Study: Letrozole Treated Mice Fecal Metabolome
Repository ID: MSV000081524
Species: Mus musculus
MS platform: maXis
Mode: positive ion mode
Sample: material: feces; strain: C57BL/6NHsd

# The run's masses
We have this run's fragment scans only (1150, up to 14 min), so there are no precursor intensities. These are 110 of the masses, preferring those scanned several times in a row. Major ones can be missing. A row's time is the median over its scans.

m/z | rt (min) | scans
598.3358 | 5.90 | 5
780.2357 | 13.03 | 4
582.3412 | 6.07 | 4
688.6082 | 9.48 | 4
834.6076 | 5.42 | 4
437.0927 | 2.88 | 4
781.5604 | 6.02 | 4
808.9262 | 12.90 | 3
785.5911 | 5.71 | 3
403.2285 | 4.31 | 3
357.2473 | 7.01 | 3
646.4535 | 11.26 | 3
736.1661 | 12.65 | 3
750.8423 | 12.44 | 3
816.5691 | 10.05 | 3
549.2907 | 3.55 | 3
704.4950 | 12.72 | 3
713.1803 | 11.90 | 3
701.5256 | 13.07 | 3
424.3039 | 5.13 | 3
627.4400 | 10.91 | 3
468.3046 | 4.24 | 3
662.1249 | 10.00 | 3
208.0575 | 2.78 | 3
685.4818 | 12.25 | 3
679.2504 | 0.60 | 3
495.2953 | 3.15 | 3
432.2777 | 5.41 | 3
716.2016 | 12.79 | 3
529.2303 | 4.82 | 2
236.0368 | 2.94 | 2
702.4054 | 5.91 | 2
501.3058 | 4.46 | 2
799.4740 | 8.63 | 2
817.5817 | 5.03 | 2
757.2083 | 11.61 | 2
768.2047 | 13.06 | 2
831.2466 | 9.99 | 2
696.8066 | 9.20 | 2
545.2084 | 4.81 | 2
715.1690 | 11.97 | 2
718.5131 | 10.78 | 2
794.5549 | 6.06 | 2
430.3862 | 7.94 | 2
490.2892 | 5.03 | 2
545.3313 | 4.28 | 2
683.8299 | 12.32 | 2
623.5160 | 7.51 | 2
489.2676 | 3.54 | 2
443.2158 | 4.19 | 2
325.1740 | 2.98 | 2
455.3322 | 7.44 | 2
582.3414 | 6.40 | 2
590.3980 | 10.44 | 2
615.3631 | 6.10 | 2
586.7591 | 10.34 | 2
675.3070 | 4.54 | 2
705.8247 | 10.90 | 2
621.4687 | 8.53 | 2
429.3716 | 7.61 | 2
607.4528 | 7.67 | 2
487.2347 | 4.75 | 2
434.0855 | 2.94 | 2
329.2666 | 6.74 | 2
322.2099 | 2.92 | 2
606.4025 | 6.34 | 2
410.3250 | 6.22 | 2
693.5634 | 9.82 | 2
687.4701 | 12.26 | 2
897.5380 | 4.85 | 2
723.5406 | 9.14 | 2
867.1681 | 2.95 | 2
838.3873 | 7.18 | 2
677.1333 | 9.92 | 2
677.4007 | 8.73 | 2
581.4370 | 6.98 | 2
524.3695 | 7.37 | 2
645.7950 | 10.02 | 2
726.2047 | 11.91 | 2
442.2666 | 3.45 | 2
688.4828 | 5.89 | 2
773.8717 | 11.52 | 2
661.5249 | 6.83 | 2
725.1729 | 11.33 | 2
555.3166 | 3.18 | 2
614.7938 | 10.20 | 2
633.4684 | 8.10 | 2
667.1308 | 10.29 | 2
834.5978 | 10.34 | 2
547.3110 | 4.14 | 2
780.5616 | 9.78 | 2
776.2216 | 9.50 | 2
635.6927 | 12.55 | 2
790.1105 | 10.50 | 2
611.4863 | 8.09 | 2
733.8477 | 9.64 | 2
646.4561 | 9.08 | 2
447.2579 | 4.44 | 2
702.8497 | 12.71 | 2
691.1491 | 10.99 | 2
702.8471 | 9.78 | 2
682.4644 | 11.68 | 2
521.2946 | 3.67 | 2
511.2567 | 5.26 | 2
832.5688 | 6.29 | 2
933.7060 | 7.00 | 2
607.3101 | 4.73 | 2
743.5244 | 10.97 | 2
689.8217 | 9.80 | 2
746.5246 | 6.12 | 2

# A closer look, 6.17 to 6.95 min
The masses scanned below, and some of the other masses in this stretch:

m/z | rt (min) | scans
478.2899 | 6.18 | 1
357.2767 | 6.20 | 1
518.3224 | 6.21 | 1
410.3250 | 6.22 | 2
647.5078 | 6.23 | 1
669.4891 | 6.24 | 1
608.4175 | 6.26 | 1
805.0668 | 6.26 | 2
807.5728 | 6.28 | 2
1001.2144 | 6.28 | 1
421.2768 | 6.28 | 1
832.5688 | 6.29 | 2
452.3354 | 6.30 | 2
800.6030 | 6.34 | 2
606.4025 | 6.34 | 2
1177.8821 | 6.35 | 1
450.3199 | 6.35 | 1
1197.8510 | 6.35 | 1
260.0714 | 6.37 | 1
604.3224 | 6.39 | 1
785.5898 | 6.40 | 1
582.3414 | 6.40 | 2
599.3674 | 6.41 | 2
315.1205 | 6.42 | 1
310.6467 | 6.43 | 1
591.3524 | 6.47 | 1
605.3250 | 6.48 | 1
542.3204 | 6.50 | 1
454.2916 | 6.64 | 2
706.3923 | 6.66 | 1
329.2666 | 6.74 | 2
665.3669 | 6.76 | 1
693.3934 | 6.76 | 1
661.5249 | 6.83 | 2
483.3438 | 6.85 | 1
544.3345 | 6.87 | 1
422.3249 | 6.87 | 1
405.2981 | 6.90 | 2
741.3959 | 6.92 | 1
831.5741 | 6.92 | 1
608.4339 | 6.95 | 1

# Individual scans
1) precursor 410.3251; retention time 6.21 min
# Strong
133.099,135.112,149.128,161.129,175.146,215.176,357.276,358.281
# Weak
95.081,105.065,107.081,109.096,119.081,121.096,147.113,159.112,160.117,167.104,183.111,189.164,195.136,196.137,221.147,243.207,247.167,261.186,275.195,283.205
C24H44NO4+; most likely C24H40O4 as [M+NH4]+. No structure assigned.

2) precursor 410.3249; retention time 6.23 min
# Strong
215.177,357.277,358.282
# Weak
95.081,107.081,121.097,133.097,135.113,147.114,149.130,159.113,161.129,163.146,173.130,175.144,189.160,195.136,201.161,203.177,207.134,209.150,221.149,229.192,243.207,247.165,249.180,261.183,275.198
C24H44NO4+; most likely C24H40O4 as [M+NH4]+. No structure assigned. Estimated probability 0.70.
Peak formulas, by exact mass:
- 357.277 C24H37O2+
- 215.177 C16H23+
- 203.177 C15H23+
- 201.161 C15H21+
- 195.136 C12H19O2+
- 173.130 C13H17+
- 163.146 C12H19+
- 149.130 C11H17+
Structure candidates for C24H40O4 [M+NH4]+, most likely first:
- Deoxycholic acid, CC(CCC(=O)O)C1CCC2C3CCC4CC(O)CCC4(C)C3CC(O)C12C 10%
- Hyodeoxycholic acid, CC(CCC(=O)O)C1CCC2C3CC(O)C4CC(O)CCC4(C)C3CCC12C 4%
- Isodeoxycholic acid, CC(CCC(=O)O)C1CCC2C3C(O)CC4CCCCC4(C)C3CC(O)C12C 3%
- none of these 83%

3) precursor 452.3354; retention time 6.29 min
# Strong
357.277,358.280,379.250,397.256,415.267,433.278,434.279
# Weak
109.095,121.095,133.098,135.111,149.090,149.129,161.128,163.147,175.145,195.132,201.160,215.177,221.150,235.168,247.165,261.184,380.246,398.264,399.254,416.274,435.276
Tentatively CC(=O)OC1CCC2(C)C(CCC3C2CC(O)C2(C)C(C(C)CCC(=O)O)CCC32)C1 or a related isomer (C26H42O5, [M+NH4]+). Some main peaks are unassigned, so the spectrum may be mixed.

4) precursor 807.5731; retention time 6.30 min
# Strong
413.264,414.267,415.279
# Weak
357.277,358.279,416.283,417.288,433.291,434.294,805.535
Elutes with scan 1, and the two masses fit one molecule, C24H40O4, as [M+NH4]+ there and [2M+Na]+ here. The ion is then C48H80NaO8+.
Peak formulas, by exact mass:
- 357.277 C24H37O2+

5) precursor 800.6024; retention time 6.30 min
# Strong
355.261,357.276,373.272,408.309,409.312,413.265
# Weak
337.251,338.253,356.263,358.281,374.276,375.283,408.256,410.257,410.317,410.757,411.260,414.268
Ion formula probably C48H82NO8+. Estimated probability 0.62.
Peak formulas, by exact mass:
- 413.265 C26H37O4+
- 410.257 C30H34O+•
- 408.256 C19H38NO8+
- 357.276 C24H37O2+
- 355.261 C24H35O2+

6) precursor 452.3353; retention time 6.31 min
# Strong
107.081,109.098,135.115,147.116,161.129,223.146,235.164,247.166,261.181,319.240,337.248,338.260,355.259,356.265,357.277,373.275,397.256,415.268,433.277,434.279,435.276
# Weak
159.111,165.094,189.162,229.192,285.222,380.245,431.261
C26H46NO5+; most likely C26H42O5 as [M+NH4]+. No structure assigned. Estimated probability 0.86. Class: Steroids and steroid derivatives.
Peak formulas, by exact mass:
- 357.277 C24H37O2+
- 355.259 C24H35O2+
- 337.248 C24H33O+
- 319.240 C24H31+
- 261.181 C17H25O2+
- 247.166 C16H23O2+
- 229.192 C17H25+
- 223.146 C17H19+
- 189.162 C14H21+
- 135.115 C10H15+
Structure candidates for C26H42O5 [M+NH4]+, most likely first:
- CC(=O)OC1CCC2(C)C(CCC3C2CC(O)C2(C)C(C(C)CCC(=O)O)CCC32)C1 22%
- CC(=O)OC1CC2CC(O)CCC2(C)C2CCC3(C)C(C(C)CCC(=O)O)CCC3C12 8%
- CC(=O)OC1CCC2(C)C(C1)CC(O)C1C2CCC2(C)C(C(C)CCC(=O)O)CCC12 6%
- CC(=O)OC1CC2C(CCC3CC(O)CCC32C)C2CCC(C(C)CCC(=O)O)C12C 5%
- none of these 59%

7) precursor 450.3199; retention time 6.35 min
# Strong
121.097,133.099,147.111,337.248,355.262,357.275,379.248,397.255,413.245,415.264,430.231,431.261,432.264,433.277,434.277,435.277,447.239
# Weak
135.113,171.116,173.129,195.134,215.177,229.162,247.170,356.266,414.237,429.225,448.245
Composition C26H44NO5+; not identified further. Some main peaks are unassigned, so the spectrum may be mixed.

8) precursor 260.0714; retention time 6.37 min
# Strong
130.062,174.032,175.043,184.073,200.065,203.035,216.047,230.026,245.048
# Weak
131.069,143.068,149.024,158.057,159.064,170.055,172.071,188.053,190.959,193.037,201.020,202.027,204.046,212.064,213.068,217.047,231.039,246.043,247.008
C14H14NO2S+; most likely C14H13NO2S as [M+H]+. No structure assigned. Estimated probability 0.83.
Peak formulas, by exact mass:
- 245.048 C13H11NO2S+•
- 230.026 C12H8NO2S+
- 216.047 C12H10NOS+
- 204.046 C11H10NOS+
- 200.065 C13H12S+•
- 175.043 C10H9NS+•

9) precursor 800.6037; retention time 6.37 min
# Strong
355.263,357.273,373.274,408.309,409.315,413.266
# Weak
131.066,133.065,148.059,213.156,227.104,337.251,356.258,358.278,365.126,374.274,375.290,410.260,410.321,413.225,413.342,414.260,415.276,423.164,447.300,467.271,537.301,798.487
Ion formula probably C48H82NO8+. Estimated probability 0.62.
Peak formulas, by exact mass:
- 414.260 C25H36NO4+
- 413.266 C26H37O4+
- 413.225 C32H29+
- 408.309 C24H42NO4+
- 373.274 C27H35N+•
- 357.273 C24H37O2+
- 337.251 C24H33O+
- 227.104 C15H15O2+

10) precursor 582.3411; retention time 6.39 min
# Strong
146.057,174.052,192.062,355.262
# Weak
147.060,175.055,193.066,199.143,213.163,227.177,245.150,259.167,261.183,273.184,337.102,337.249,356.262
Formula: undetermined. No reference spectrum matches. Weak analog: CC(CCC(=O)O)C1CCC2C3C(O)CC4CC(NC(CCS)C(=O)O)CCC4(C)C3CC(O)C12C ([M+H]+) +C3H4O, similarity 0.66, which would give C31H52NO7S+.

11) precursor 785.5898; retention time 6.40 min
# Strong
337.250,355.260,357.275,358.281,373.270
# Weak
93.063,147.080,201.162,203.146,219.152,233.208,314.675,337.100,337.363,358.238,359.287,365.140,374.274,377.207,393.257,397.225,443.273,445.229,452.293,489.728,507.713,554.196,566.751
Ion formula probably C48H81O8+. Estimated probability 0.84.
Peak formulas, by exact mass:
- 443.273 C27H39O5+
- 393.257 C23H37O5+
- 377.207 C25H29O3+
- 373.270 C24H37O3+
- 357.275 C24H37O2+
- 355.260 C24H35O2+
- 337.250 C24H33O+
- 233.208 C13H29O3+
- 201.162 C15H21+
- 147.080 C10H11O+

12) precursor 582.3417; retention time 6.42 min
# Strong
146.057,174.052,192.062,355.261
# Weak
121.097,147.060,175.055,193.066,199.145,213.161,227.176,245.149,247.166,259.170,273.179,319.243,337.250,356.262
Formula: undetermined. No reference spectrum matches. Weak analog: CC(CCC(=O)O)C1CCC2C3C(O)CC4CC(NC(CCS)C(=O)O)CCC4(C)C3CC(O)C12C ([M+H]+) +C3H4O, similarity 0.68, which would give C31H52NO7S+.

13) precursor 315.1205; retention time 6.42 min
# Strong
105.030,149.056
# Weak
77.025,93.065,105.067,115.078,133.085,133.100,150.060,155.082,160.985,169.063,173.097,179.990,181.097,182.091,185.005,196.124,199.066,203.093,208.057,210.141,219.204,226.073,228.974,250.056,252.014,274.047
Composition C18H19O5+; not identified further. This scan alone may not settle the call. Some main peaks are unassigned, so the spectrum may be mixed.

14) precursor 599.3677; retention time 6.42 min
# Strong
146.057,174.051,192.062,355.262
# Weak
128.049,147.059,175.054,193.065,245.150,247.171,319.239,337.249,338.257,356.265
C34H51N2O7+; most likely C34H47NO7 as [M+NH4]+. No structure assigned. Estimated probability 0.96.
Peak formulas, by exact mass:
- 355.262 C24H35O2+
- 192.062 C10H10NO3+
Structure candidates for C34H47NO7 [M+NH4]+, most likely first:
- CC(CCC(=O)O)C1CCC2C3C(O)CC4CC(OC(=O)CC5C(=O)Nc6ccccc65)CCC4(C)C3CC(O)C12C (in silico) 15%
- none of these 85%

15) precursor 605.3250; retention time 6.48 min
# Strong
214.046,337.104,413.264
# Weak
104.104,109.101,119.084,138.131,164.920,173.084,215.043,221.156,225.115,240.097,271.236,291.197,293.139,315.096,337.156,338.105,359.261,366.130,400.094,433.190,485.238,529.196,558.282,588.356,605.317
Low-mass fragments fit 119.084 C9H11+, 109.101 C8H13+. Formula: undetermined. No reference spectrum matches.

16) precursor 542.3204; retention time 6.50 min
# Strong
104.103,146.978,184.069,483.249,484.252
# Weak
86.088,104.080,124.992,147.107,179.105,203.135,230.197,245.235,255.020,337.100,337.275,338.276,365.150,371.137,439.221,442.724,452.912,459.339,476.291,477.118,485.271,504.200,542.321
Composition C26H50NNaO7P+; not identified further.

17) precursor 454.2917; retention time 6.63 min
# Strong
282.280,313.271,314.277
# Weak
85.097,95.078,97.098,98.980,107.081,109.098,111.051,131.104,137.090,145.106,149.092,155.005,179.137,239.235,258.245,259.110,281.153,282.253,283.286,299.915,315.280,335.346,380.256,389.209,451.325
LPE 16:0, C21H44NO7P, [M+H]+; lysophosphatidylethanolamine by its class-specific fragments.
Peak formulas, by exact mass:
- 313.271 C19H37O3+
- 239.235 C16H31O+

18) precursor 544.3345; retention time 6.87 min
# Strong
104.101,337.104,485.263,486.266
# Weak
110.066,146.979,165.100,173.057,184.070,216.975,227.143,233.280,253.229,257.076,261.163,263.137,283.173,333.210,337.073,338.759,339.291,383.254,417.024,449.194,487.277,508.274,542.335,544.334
Ion formula probably C26H52NNaO7P+.

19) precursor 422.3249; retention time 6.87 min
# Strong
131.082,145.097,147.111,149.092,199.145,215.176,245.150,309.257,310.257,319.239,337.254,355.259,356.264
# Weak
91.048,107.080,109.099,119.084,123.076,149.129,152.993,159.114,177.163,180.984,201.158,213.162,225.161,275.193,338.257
Composition C25H44NO4+; not identified further. This scan alone may not settle the call. Some main peaks are unassigned, so the spectrum may be mixed.

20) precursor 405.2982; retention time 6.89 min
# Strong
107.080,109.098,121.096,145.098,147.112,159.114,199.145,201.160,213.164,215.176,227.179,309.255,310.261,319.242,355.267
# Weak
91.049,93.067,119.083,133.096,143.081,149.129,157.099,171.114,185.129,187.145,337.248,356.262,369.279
Composition C25H41O4+; not identified further. This scan alone may not settle the call. Some main peaks are unassigned, so the spectrum may be mixed.

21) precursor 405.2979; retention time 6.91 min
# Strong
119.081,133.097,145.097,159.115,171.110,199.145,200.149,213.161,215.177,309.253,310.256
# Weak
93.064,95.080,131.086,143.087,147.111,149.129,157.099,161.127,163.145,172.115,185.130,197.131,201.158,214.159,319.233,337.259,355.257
Composition C25H41O4+; not identified further. This scan alone may not settle the call. Some main peaks are unassigned, so the spectrum may be mixed.

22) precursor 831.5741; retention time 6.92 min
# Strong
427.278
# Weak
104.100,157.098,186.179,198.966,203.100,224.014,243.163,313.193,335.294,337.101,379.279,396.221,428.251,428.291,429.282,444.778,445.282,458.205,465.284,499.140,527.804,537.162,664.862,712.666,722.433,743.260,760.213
Composition C50H80NaO8+; not identified further. This scan alone may not settle the call. Estimated probability 0.94.

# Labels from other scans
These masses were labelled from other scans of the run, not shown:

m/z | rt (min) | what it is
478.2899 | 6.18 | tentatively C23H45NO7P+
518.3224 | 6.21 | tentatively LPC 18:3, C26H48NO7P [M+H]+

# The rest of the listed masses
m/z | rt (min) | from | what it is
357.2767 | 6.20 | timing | probably [M+H-2H2O]+ of the molecule that gives 410.3250 (C24H40O4)
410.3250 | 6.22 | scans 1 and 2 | probably C24H40O4 [M+NH4]+
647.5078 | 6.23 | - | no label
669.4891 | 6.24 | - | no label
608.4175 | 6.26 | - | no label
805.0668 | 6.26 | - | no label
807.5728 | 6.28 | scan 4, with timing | probably [2M+Na]+ of the molecule that gives 410.3250 (C24H40O4)
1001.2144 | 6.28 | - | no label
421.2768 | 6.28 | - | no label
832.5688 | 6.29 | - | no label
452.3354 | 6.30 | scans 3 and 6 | tentatively CC(=O)OC1CCC2(C)C(CCC3C2CC(O)C2(C)C(C(C)CCC(=O)O)CCC32)C1 or an isomer, C26H42O5 [M+NH4]+ (the spectrum may be mixed)
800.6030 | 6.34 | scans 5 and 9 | tentatively C48H82NO8+
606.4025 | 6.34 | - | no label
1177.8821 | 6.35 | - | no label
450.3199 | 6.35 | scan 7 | probably C26H44NO5+ (the spectrum may be mixed)
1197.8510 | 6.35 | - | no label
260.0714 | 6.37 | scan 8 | probably C14H13NO2S [M+H]+
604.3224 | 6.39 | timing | probably [M+Na]+ of the molecule that gives 599.3674 (C34H47NO7)
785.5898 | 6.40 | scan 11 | tentatively C48H81O8+
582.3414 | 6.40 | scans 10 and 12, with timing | probably [M+H]+ of the molecule that gives 599.3674 (C34H47NO7)
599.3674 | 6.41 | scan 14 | probably C34H47NO7 [M+NH4]+
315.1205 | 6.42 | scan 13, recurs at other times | probably C18H19O5+ (the spectrum may be mixed) (perhaps background, or a peak's tail)
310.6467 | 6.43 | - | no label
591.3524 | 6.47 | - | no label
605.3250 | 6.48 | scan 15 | no label
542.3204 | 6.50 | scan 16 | probably C26H50NNaO7P+
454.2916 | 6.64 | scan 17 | LPE 16:0, C21H44NO7P [M+H]+
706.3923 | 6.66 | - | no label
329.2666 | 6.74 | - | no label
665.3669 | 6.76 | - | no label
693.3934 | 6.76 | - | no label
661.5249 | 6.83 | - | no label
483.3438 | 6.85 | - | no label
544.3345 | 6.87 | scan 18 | tentatively C26H52NNaO7P+
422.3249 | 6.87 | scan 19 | probably C25H44NO4+ (the spectrum may be mixed)
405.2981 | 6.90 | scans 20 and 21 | probably C25H41O4+ (the spectrum may be mixed)
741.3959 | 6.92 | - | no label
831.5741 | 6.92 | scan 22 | probably C50H80NaO8+
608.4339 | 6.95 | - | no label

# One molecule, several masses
- At 6.22 min, 3 masses probably come from one molecule, C24H40O4: 410.3250 [M+NH4]+, 357.2767 [M+H-2H2O]+ and 807.5728 [2M+Na]+.
- At 6.41 min, 3 masses probably come from one molecule, C34H47NO7: 599.3674 [M+NH4]+, 582.3414 [M+H]+ and 604.3224 [M+Na]+.